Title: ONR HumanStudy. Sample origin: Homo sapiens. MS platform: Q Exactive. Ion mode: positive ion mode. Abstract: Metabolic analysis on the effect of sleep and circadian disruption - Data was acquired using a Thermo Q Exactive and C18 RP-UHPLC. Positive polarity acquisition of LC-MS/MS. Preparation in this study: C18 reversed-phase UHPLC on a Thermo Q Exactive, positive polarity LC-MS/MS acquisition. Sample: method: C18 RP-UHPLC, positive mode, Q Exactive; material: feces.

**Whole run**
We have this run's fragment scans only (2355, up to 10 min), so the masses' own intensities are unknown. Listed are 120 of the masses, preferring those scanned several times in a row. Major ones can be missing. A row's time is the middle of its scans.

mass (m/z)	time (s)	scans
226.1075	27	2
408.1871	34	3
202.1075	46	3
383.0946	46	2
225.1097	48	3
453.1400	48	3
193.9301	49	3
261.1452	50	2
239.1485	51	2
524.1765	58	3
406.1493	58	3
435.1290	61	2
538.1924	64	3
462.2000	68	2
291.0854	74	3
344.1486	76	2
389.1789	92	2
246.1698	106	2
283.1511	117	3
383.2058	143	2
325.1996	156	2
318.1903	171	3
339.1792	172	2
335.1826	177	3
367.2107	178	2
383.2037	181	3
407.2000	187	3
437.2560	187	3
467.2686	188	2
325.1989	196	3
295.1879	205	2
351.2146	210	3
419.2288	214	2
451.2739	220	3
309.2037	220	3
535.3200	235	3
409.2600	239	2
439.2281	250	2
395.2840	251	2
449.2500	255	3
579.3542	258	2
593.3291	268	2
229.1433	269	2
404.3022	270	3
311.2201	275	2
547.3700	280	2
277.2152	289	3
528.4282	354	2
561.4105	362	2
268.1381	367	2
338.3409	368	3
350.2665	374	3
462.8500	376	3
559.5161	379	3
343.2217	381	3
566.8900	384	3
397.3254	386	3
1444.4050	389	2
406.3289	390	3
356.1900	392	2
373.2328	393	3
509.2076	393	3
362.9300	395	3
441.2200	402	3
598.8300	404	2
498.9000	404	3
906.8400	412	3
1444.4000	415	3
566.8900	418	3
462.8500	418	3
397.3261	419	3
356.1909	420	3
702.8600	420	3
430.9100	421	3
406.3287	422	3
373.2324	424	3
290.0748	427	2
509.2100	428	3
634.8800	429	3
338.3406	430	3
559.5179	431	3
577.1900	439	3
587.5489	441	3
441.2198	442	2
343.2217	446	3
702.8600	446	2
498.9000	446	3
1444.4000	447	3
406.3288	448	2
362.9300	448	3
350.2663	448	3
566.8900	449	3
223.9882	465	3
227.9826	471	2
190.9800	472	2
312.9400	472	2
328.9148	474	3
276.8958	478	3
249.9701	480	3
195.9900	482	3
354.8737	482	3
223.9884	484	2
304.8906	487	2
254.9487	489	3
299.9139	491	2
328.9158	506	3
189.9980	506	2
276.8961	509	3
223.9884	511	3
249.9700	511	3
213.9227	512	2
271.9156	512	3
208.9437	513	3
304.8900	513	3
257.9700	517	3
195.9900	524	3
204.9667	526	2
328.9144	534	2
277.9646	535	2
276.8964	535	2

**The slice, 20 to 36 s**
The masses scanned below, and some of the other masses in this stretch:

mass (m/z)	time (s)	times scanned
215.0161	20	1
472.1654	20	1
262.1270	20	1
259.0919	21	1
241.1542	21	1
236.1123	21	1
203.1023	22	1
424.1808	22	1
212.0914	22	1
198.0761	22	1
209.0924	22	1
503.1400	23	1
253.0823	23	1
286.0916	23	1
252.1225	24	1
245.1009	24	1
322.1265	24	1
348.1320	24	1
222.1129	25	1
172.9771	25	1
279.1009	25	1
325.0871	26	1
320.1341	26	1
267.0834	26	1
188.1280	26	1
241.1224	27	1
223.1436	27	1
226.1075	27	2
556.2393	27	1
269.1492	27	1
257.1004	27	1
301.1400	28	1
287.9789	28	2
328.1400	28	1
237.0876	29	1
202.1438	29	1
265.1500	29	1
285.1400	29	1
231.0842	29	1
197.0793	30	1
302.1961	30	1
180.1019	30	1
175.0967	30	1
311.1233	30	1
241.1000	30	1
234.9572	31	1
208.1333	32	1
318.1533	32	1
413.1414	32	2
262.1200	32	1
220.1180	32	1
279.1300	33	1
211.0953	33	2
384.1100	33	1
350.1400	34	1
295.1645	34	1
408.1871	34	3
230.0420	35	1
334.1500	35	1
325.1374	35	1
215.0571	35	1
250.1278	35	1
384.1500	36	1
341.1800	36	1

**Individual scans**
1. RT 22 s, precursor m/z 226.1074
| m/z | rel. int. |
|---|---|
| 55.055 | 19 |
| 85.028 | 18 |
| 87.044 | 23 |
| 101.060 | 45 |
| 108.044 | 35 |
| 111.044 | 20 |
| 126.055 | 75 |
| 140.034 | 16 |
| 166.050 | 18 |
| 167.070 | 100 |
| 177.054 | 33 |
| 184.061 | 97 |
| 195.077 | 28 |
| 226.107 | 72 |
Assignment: Composition C11H16NO4+; not identified further.
Peaks: 55.055: C4H7+ loss of C7H9NO4 | 85.028: C4H5O2+ loss of C7H11NO2 | 87.044: C4H7O2+ loss of C7H9NO2 | 101.060: C5H9O2+ loss of C6H7NO2 | 108.044: C6H6NO+ loss of C5H10O3 | 111.044: C6H7O2+ loss of C5H9NO2 | 126.055: C6H8NO2+ loss of C5H8O2 | 140.034: C6H6NO3+ loss of C5H10O | 166.050: C8H8NO3+ loss of C3H8O | 167.070: C9H11O3+ loss of C2H5NO | 177.054: C10H9O3+ | 184.061: C8H10NO4+ loss of C3H6 | 226.107: precursor

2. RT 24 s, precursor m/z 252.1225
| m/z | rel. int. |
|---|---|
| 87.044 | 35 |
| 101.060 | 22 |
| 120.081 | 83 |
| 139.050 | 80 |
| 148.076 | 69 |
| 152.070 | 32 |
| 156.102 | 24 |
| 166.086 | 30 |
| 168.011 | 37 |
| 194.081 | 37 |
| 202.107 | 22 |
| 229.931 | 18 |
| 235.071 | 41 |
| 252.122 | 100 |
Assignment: Ion C13H18NO4+, likely [M+H]+ of C13H17NO4; structure open.
Peaks: 87.044: C4H7O2+ loss of C9H11NO2 | 101.060: C5H9O2+ loss of C8H9NO2 | 120.081: C8H10N+ loss of C5H8O4 | 148.076: C9H10NO+ loss of C4H8O3 | 152.070: C8H10NO2+ loss of C5H8O2 | 156.102: C8H14NO2+ loss of C5H4O2 | 166.086: C9H12NO2+ loss of C4H6O2 | 194.081: C10H12NO3+ loss of C3H6O | 202.107: C9H16NO4+ loss of C4H2 | 252.122: precursor

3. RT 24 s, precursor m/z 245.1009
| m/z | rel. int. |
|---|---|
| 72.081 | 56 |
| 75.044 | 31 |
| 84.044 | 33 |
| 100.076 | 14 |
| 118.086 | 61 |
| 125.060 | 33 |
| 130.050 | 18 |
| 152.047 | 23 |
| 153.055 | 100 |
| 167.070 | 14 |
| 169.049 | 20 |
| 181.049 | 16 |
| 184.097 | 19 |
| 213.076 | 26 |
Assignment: Ion C11H17O6+, likely [M+H]+ of C11H16O6; structure open. This scan alone may not settle the call.
Peaks: 75.044: C3H7O2+ loss of C8H10O4 | 125.060: C7H9O2+ loss of C4H8O4 | 153.055: C8H9O3+ loss of C3H8O3 | 167.070: C9H11O3+ loss of C2H6O3 | 169.049: C8H9O4+ loss of C3H8O2 | 181.049: C9H9O4+ | 213.076: C10H13O5+ loss of CH4O

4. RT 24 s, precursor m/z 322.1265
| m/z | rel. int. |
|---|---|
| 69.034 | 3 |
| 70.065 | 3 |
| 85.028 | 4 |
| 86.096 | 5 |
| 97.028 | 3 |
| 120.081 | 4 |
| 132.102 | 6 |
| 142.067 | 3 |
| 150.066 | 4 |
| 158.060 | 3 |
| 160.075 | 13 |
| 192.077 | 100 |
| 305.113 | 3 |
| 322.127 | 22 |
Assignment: Tentative composition C16H20NO6+. This scan alone may not settle the call.
Peaks: 85.028: C4H5O2+ | 86.096: C5H12N+ | 120.081: C8H10N+ | 132.102: C6H14NO2+ loss of C10H6O4 | 160.075: C10H10NO+ loss of C6H10O5 | 322.127: precursor

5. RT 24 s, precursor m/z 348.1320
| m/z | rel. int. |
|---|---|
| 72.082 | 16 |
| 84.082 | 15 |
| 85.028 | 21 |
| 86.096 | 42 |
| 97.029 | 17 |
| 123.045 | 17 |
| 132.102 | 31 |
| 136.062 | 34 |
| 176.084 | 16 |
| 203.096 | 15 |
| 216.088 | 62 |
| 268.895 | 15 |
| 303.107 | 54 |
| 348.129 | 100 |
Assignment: Likely Kinetin Riboside, OCC1OC(n2cnc3c(NCc4ccco4)ncnc32)C(O)C1O or a close isomer (C15H17N5O5, [M+H]+).
Peaks: 72.082: C4H10N+ | 84.082: C5H10N+ | 85.028: C4H5O2+ | 86.096: C5H12N+ | 97.029: C5H5O2+ | 123.045: C7H7O2+ | 136.062: C5H6N5+ | 216.088: C10H10N5O+ loss of C5H8O4 | 303.107: C14H15N4O4+ loss of CH3NO | 348.129: precursor
Structure candidates for C15H17N5O5 [M+H]+, most likely first: Kinetin Riboside, OCC1OC(n2cnc3c(NCc4ccco4)ncnc32)C(O)C1O: 36% | none of these: 64%

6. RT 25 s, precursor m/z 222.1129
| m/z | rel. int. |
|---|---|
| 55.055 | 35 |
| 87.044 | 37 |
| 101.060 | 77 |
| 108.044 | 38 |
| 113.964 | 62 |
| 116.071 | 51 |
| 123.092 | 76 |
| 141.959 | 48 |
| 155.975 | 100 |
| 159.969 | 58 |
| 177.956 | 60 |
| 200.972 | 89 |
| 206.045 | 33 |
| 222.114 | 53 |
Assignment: Tentative composition C12H16NO3+. This scan alone may not settle the call. Much of the strong signal is not assigned to this ion.

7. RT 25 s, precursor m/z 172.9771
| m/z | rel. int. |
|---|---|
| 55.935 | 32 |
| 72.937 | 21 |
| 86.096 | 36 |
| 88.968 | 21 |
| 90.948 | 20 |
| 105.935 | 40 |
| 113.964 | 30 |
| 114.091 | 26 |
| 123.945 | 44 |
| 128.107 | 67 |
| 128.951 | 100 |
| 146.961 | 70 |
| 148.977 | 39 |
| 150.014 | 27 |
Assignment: Likely iron adduct ion: FeC4H7NO3+.

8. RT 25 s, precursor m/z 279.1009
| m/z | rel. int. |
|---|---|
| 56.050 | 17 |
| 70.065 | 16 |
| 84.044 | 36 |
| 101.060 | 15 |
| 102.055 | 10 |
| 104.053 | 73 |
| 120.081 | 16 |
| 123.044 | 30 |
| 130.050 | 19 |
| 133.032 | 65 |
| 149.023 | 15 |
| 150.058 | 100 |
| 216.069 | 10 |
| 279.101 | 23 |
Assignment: Tentative: gamma-Glutamylmethionine (C10H18N2O5S, [M+H]+), CSCCC(NC(=O)CCC(N)C(=O)O)C(=O)O, or a close isomer. (Organic acids and derivatives > Carboxylic acids and derivatives).
Peaks: 56.050: C3H6N+ | 84.044: C4H6NO+ loss of C6H13NO4S | 102.055: C4H8NO2+ loss of C6H11NO3S | 104.053: C4H10NS+ loss of C6H9NO5 | 130.050: C5H8NO3+ loss of C5H11NO2S | 133.032: C5H9O2S+ loss of C5H10N2O3 | 150.058: C5H12NO2S+ loss of C5H7NO3 | 216.069: C9H14NO3S+ loss of CH5NO2 | 279.101: precursor

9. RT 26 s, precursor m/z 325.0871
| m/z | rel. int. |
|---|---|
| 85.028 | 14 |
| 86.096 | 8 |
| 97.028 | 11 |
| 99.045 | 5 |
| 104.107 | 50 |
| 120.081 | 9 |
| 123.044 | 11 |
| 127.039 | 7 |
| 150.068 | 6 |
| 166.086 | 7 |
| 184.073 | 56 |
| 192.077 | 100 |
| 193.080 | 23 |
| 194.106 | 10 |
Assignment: By mass alone: 120.081 C8H10N+, 104.107 C5H14NO+, 99.045 C5H7O2+, 86.096 C5H12N+, 85.028 C4H5O2+. Commonly read as 104.107 (choline), though other structures fit. No formula scored well. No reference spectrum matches.

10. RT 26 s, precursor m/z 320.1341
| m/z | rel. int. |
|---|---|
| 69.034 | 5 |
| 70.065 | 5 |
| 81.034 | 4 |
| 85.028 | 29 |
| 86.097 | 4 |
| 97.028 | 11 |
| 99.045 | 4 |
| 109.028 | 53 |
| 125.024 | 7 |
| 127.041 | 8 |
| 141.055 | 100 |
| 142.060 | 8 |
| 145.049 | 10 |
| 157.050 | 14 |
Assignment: Composition C13H22NO8+; not identified further. Likely class: Organooxygen compounds.
Peaks: 69.034: C4H5O+ | 85.028: C4H5O2+ | 97.028: C5H5O2+ | 109.028: C6H5O2+ | 125.024: C6H5O3+ loss of C7H17NO5 | 141.055: C7H9O3+ loss of C6H13NO5 | 145.049: C6H9O4+ loss of C7H13NO4 | 157.050: C7H9O4+ loss of C6H13NO4

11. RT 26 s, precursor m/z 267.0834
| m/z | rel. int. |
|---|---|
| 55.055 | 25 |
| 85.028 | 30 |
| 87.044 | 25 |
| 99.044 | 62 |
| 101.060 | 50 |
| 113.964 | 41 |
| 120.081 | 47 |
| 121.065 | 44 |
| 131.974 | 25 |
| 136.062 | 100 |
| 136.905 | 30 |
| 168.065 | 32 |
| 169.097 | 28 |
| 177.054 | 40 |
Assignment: Comes out with scan 3, and the two masses fit one molecule, C11H16O6, as [M+H]+ there and [M+Na]+ here. From this scan alone: By mass alone: 120.081 C8H10N+, 87.044 C4H7O2+, 85.028 C4H5O2+, 55.055 C4H7+. Commonly read as 120.081 (phenylalanine immonium), though other structures fit. No formula scored well. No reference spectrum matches.

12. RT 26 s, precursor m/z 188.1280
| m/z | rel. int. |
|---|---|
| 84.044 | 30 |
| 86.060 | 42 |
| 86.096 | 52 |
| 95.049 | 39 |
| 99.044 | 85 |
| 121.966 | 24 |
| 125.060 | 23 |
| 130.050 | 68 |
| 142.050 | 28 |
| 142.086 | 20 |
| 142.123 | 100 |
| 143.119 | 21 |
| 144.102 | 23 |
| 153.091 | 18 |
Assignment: Ion C9H18NO3+, likely [M+H]+ of C9H17NO3; structure open. Likely class: Carboxylic acids and derivatives.
Peaks: 84.044: C4H6NO+ loss of C5H12O2 | 86.060: C4H8NO+ loss of C5H10O2 | 86.096: C5H12N+ loss of C4H6O3 | 95.049: C6H7O+ | 99.044: C5H7O2+ loss of C4H11NO | 125.060: C7H9O2+ | 130.050: C5H8NO3+ loss of C4H10 | 142.086: C7H12NO2+ loss of C2H6O | 142.123: C8H16NO+ loss of CH2O2 | 144.102: C7H14NO2+ loss of C2H4O | 153.091: C9H13O2+ loss of H2O + NH3

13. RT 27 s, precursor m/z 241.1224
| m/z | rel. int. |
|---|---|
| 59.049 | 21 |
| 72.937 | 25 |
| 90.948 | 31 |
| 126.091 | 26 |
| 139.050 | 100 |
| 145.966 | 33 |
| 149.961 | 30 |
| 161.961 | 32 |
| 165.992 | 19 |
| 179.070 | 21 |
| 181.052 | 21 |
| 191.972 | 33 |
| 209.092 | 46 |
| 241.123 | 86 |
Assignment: Likely calcium adduct ion: CaC10H21N2O2+.

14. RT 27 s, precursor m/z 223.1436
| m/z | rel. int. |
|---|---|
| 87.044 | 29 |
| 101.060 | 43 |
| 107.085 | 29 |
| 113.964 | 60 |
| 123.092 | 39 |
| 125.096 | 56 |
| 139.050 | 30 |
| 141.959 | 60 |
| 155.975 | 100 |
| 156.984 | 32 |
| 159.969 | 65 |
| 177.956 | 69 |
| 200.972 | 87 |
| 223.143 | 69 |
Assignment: Tentative composition C12H19N2O2+. The call may need more than this one scan. Much of the strong signal is not assigned to this ion.

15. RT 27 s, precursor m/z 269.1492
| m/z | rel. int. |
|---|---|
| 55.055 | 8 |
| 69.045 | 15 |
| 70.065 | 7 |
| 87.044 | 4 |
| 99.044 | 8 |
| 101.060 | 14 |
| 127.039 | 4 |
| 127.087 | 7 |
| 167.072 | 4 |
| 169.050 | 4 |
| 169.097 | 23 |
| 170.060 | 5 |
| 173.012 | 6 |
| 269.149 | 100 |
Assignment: Tentative composition C13H21N2O4+. Another ion of the same compound would help confirm this.
Peaks: 55.055: C4H7+ | 69.045: C3H5N2+ | 70.065: C4H8N+ loss of C9H13NO4 | 87.044: C4H7O2+ loss of C9H14N2O2 | 99.044: C5H7O2+ loss of C8H14N2O2 | 101.060: C5H9O2+ loss of C8H12N2O2 | 127.039: C6H7O3+ loss of C7H14N2O | 127.087: C6H11N2O+ loss of C7H10O3 | 169.050: C8H9O4+ loss of C5H12N2 | 169.097: C8H13N2O2+ loss of C5H8O2 | 170.060: C11H8NO+ | 269.149: precursor

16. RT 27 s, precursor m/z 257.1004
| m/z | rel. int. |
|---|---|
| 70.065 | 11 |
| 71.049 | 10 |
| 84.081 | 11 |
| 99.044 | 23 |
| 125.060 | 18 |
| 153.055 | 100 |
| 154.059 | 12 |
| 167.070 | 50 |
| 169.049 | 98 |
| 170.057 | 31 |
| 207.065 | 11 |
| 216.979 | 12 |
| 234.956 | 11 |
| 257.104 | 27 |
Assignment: Losses from the precursor: C5H8O4 to 125.060. By mass alone: 84.081 C5H10N+, 70.065 C4H8N+. No formula scored well. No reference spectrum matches.

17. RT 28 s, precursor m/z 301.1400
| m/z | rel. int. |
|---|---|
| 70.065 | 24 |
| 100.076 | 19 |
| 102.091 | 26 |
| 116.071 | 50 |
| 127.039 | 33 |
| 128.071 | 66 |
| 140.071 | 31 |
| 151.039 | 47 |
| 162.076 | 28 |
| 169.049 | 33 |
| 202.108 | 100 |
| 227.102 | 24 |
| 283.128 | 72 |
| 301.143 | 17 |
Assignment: Formula candidates: C13H21N2O6+ 0.66. The first would be C13H20N2O6 as [M+H]+. Assuming C13H21N2O6+: assigned ions: 283.128 C13H19N2O5+, 227.102 C10H15N2O4+, 202.108 C9H16NO4+, 169.049 C8H9O4+, 162.076 C6H12NO4+, 151.039 C8H7O3+, 140.071 C7H10NO2+, 128.071 C6H10NO2+, 127.039 C6H7O3+, 116.071 C5H10NO2+, 102.091 C5H12NO+, 100.076 C5H10NO+, 70.065 C4H8N+. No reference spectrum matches.

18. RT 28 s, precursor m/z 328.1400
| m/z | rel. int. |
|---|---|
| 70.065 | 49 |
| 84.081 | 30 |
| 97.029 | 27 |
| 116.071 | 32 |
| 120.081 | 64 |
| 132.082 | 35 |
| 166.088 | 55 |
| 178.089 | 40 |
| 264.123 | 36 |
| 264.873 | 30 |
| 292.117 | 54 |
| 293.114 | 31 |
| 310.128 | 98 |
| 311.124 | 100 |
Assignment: Ion C15H22NO7+, likely [M+H]+ of C15H21NO7; structure open.
Peaks: 70.065: C4H8N+ | 84.081: C5H10N+ | 97.029: C5H5O2+ | 116.071: C5H10NO2+ | 120.081: C8H10N+ | 264.123: C14H18NO4+ loss of CH2O2 + H2O | 292.117: C15H18NO5+ loss of 2 H2O | 310.128: C15H20NO6+ loss of H2O

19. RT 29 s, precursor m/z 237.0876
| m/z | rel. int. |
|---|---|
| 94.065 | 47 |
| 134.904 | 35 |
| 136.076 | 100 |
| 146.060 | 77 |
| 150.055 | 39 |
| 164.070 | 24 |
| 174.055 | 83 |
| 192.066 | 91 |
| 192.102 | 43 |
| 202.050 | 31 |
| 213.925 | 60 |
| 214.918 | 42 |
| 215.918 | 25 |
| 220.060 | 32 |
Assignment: Tentatively Formylkynurenine, NC(CC(=O)c1ccccc1NC=O)C(=O)O (C11H12N2O4, [M+H]+). Likely class: Organooxygen compounds.
Peaks: 94.065: C6H8N+ loss of C5H5NO4 | 136.076: C8H10NO+ loss of C3H3NO3 | 146.060: C9H8NO+ loss of C2H5NO3 | 150.055: C8H8NO2+ loss of C3H5NO2 | 164.070: C9H10NO2+ loss of C2H3NO2 | 174.055: C10H8NO2+ loss of CH5NO2 | 192.066: C10H10NO3+ loss of CH3NO | 202.050: C11H8NO3+ loss of H2O + NH3 | 220.060: C11H10NO4+ loss of NH3
Structure candidates for C11H12N2O4 [M+H]+, most likely first: Formylkynurenine, NC(CC(=O)c1ccccc1NC=O)C(=O)O: 62% | 4-(2-aminophenyl)-2-formamido-4-oxobutanoic acid, Nc1ccccc1C(=O)CC(NC=O)C(=O)O: 14% | none of these: 24%

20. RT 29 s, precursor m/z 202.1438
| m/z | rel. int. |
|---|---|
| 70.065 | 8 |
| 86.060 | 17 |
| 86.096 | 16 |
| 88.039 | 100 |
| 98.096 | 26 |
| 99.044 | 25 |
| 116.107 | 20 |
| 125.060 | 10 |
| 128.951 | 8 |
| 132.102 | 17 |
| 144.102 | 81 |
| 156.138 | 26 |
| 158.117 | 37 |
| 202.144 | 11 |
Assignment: Ion C10H20NO3+, likely [M+H]+ of C10H19NO3; structure open. Likely class: Carboxylic acids and derivatives.
Peaks: 70.065: C4H8N+ loss of C6H12O3 | 86.060: C4H8NO+ loss of C6H12O2 | 86.096: C5H12N+ loss of C5H8O3 | 88.039: C3H6NO2+ loss of C7H14O | 98.096: C6H12N+ loss of C4H8O3 | 99.044: C5H7O2+ loss of C5H13NO | 116.107: C6H14NO+ loss of C4H6O2 | 125.060: C7H9O2+ | 132.102: C6H14NO2+ loss of C4H6O | 144.102: C7H14NO2+ loss of C3H6O | 156.138: C9H18NO+ loss of CH2O2 | 158.117: C8H16NO2+ loss of C2H4O | 202.144: precursor
Structure candidates for C10H19NO3 [M+H]+, most likely first: CC(=O)CCNC(CC(C)C)C(=O)O (in silico): 19% | N-(5-Methyl-3-oxohexyl)alanine, CC(C)CC(=O)CCNC(C)C(=O)O: 4% | none of these: 77%

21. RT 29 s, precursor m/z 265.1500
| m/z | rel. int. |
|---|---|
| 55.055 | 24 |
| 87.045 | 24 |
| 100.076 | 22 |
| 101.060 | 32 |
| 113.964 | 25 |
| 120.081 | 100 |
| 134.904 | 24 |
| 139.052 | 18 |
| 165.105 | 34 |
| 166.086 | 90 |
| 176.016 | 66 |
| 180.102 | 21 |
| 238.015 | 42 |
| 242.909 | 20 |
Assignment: By mass alone: 120.081 C8H10N+, 55.055 C4H7+. Commonly read as 120.081 (phenylalanine immonium), though other structures fit. No formula scored well. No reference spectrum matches.

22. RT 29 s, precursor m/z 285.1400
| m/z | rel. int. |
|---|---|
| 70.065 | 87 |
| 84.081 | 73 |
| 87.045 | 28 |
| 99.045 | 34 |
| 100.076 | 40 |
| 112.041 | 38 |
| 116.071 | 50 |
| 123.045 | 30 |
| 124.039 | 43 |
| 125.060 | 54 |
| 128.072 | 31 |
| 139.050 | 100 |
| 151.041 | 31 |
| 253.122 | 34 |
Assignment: By mass alone: 116.071 C5H10NO2+, 84.081 C5H10N+, 70.065 C4H8N+. Commonly read as 84.081 (lysine or pipecolate immonium), 70.065 (proline immonium), though other structures fit. No formula scored well. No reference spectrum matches.

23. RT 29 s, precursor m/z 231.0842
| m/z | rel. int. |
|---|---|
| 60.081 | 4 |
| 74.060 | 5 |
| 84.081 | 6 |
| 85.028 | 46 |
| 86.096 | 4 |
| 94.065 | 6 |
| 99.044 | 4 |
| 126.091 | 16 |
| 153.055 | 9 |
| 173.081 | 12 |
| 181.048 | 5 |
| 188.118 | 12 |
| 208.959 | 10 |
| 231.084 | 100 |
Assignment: By mass alone: 94.065 C6H8N+, 84.081 C5H10N+, 74.060 C3H8NO+, 60.081 C3H10N+. No formula scored well. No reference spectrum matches.

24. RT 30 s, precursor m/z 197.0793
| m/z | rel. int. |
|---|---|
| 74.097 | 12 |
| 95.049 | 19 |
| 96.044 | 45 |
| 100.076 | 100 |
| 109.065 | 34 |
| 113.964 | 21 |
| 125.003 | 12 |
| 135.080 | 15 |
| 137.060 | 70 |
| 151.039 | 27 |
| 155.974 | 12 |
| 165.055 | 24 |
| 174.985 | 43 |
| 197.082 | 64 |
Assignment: Composition C10H13O4+; not identified further. This scan alone may not settle the call.

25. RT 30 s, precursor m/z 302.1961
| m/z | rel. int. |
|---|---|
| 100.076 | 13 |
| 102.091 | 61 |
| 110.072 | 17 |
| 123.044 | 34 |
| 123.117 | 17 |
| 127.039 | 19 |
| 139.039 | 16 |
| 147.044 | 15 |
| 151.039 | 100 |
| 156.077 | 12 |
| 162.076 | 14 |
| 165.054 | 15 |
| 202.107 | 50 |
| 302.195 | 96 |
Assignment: Tentatively CC1(C)CC(OC(=O)CCC(=O)O)CC(C)(C)N1CCO (C15H27NO5, [M+H]+). This scan alone may not settle the call.
Peaks: 100.076: C5H10NO+ | 102.091: C5H12NO+ | 123.044: C7H7O2+ | 123.117: C9H15+ loss of C6H13NO5 | 127.039: C6H7O3+ loss of C9H21NO2 | 139.039: C7H7O3+ | 147.044: C9H7O2+ | 151.039: C8H7O3+ | 162.076: C6H12NO4+ loss of C9H16O | 165.054: C9H9O3+ | 202.107: C9H16NO4+ loss of C6H12O | 302.195: precursor
Structure candidates for C15H27NO5 [M+H]+, most likely first: CC1(C)CC(OC(=O)CCC(=O)O)CC(C)(C)N1CCO: 58% | none of these: 42%

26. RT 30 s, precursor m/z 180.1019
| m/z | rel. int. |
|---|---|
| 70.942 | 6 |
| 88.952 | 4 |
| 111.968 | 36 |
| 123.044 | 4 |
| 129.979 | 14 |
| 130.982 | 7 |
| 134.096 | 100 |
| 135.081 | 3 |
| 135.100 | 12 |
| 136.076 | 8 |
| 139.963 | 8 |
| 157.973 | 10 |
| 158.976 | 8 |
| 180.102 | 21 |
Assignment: Ion C10H14NO2+, likely [M+H]+ of C10H13NO2; structure open. This scan alone may not settle the call.
Peaks: 123.044: C7H7O2+ loss of C3H7N | 134.096: C9H12N+ loss of CH2O2 | 136.076: C8H10NO+ loss of C2H4O | 180.102: precursor

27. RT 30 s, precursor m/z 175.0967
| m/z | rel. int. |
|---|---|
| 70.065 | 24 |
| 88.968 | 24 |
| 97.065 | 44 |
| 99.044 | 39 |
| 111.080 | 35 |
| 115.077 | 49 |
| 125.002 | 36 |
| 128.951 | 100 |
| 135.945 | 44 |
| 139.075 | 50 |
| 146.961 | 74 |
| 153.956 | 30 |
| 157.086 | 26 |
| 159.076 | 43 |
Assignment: Losses from the precursor: H2O to 157.086, 2 H2O to 139.075, C2H4O2 to 115.077, CH2O2 + H2O to 111.080. By mass alone: 115.077 C6H11O2+, 70.065 C4H8N+. Commonly read as 70.065 (proline immonium), though other structures fit. No formula scored well. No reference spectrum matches.

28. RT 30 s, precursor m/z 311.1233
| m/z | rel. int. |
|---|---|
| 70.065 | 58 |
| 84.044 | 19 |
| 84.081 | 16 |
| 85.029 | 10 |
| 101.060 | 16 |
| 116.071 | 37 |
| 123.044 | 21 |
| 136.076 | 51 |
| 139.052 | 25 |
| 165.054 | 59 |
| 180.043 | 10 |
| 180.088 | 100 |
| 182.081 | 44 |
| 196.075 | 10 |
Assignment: Likely Glutamyltyrosine, NC(CCC(=O)NC(Cc1ccc(O)cc1)C(=O)O)C(=O)O or a close isomer (C14H18N2O6, [M+H]+).
Peaks: 70.065: C4H8N+ | 84.044: C4H6NO+ | 84.081: C5H10N+ | 85.029: C4H5O2+ | 101.060: C5H9O2+ | 116.071: C5H10NO2+ loss of C9H9NO4 | 123.044: C7H7O2+ loss of C7H12N2O4 | 136.076: C8H10NO+ loss of C6H9NO5 | 165.054: C9H9O3+ loss of C5H10N2O3 | 180.088: C6H14NO5+ loss of C8H5NO | 182.081: C9H12NO3+ loss of C5H7NO3 | 196.075: C13H10NO+
Structure candidates for C14H18N2O6 [M+H]+, most likely first: Glutamyltyrosine, NC(CCC(=O)NC(Cc1ccc(O)cc1)C(=O)O)C(=O)O: 27% | NC(=O)CCC(NC(Cc1ccc(O)cc1)C(=O)O)C(=O)O: 14% | none of these: 59%

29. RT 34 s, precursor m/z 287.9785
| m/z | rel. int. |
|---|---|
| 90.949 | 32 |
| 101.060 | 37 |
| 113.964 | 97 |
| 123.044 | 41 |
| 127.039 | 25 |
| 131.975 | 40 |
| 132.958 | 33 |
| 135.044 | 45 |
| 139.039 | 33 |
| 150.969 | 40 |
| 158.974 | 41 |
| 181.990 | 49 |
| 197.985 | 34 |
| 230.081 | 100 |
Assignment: No formula scored well. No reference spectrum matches.

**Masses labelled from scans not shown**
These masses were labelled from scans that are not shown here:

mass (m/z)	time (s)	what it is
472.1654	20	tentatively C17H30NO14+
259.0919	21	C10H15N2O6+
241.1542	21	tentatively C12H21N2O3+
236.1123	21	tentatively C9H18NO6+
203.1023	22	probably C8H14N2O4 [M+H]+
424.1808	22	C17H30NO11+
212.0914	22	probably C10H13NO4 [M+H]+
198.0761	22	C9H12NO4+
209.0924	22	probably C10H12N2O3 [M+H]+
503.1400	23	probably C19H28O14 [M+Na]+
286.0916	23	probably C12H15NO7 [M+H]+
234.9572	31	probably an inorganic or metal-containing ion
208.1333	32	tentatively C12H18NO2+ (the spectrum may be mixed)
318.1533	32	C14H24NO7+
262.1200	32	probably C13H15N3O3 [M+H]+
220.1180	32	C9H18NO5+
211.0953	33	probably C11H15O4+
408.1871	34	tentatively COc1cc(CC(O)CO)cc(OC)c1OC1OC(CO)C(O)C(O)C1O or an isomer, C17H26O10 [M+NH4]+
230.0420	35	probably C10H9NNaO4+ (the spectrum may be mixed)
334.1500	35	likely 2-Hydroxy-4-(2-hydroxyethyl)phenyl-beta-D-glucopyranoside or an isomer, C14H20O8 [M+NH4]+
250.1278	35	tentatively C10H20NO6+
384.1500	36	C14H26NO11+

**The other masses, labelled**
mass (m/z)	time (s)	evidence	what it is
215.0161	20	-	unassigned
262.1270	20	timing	probably [M+NH4]+ of the molecule that gives 245.1009 (C11H16O6)
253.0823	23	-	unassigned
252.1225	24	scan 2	probably C13H17NO4 [M+H]+
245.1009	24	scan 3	probably C11H16O6 [M+H]+
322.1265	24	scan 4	tentatively C16H20NO6+
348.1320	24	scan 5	likely Kinetin Riboside or an isomer, C15H17N5O5 [M+H]+
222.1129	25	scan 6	tentatively C12H16NO3+ (the spectrum may be mixed)
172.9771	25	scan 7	probably an iron adduct ion
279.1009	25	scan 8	tentatively gamma-Glutamylmethionine or an isomer, C10H18N2O5S [M+H]+
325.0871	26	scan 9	unassigned
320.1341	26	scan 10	C13H22NO8+
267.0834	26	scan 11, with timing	probably [M+Na]+ of the molecule that gives 245.1009 (C11H16O6)
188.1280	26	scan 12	probably C9H17NO3 [M+H]+
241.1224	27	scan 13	probably a calcium adduct ion
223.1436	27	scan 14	tentatively C12H19N2O2+ (the spectrum may be mixed)
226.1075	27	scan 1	C11H16NO4+
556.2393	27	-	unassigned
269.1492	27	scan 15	tentatively C13H21N2O4+
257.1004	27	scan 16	unassigned
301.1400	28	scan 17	unassigned
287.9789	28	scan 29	unassigned
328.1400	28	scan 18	probably C15H21NO7 [M+H]+
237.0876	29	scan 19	tentatively Formylkynurenine, C11H12N2O4 [M+H]+
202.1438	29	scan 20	probably C10H19NO3 [M+H]+
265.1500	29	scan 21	unassigned
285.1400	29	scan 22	unassigned
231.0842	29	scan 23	unassigned
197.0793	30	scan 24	probably C10H13O4+
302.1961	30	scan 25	tentatively CC1(C)CC(OC(=O)CCC(=O)O)CC(C)(C)N1CCO, C15H27NO5 [M+H]+, usually a lab contaminant
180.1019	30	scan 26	probably C10H13NO2 [M+H]+
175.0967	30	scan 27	unassigned
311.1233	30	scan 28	likely Glutamyltyrosine or an isomer, C14H18N2O6 [M+H]+
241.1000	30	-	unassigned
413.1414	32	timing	probably [M+Na]+ of the molecule that gives 408.1871 (tentatively COc1cc(CC(O)CO)cc(OC)c1OC1OC(CO)C(O)C(O)C1O or an isomer)
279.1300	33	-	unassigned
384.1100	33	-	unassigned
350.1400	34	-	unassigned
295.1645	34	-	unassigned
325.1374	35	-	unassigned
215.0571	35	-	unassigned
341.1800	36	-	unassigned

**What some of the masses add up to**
- At 24 s, 3 masses probably come from one molecule, C11H16O6: 245.1009 [M+H]+, 267.0834 [M+Na]+ and 262.1270 [M+NH4]+.
- At 34 s, 2 masses probably come from one molecule, tentatively COc1cc(CC(O)CO)cc(OC)c1OC1OC(CO)C(O)C(O)C1O or an isomer (C17H26O10): 408.1871 [M+NH4]+ and 413.1414 [M+Na]+.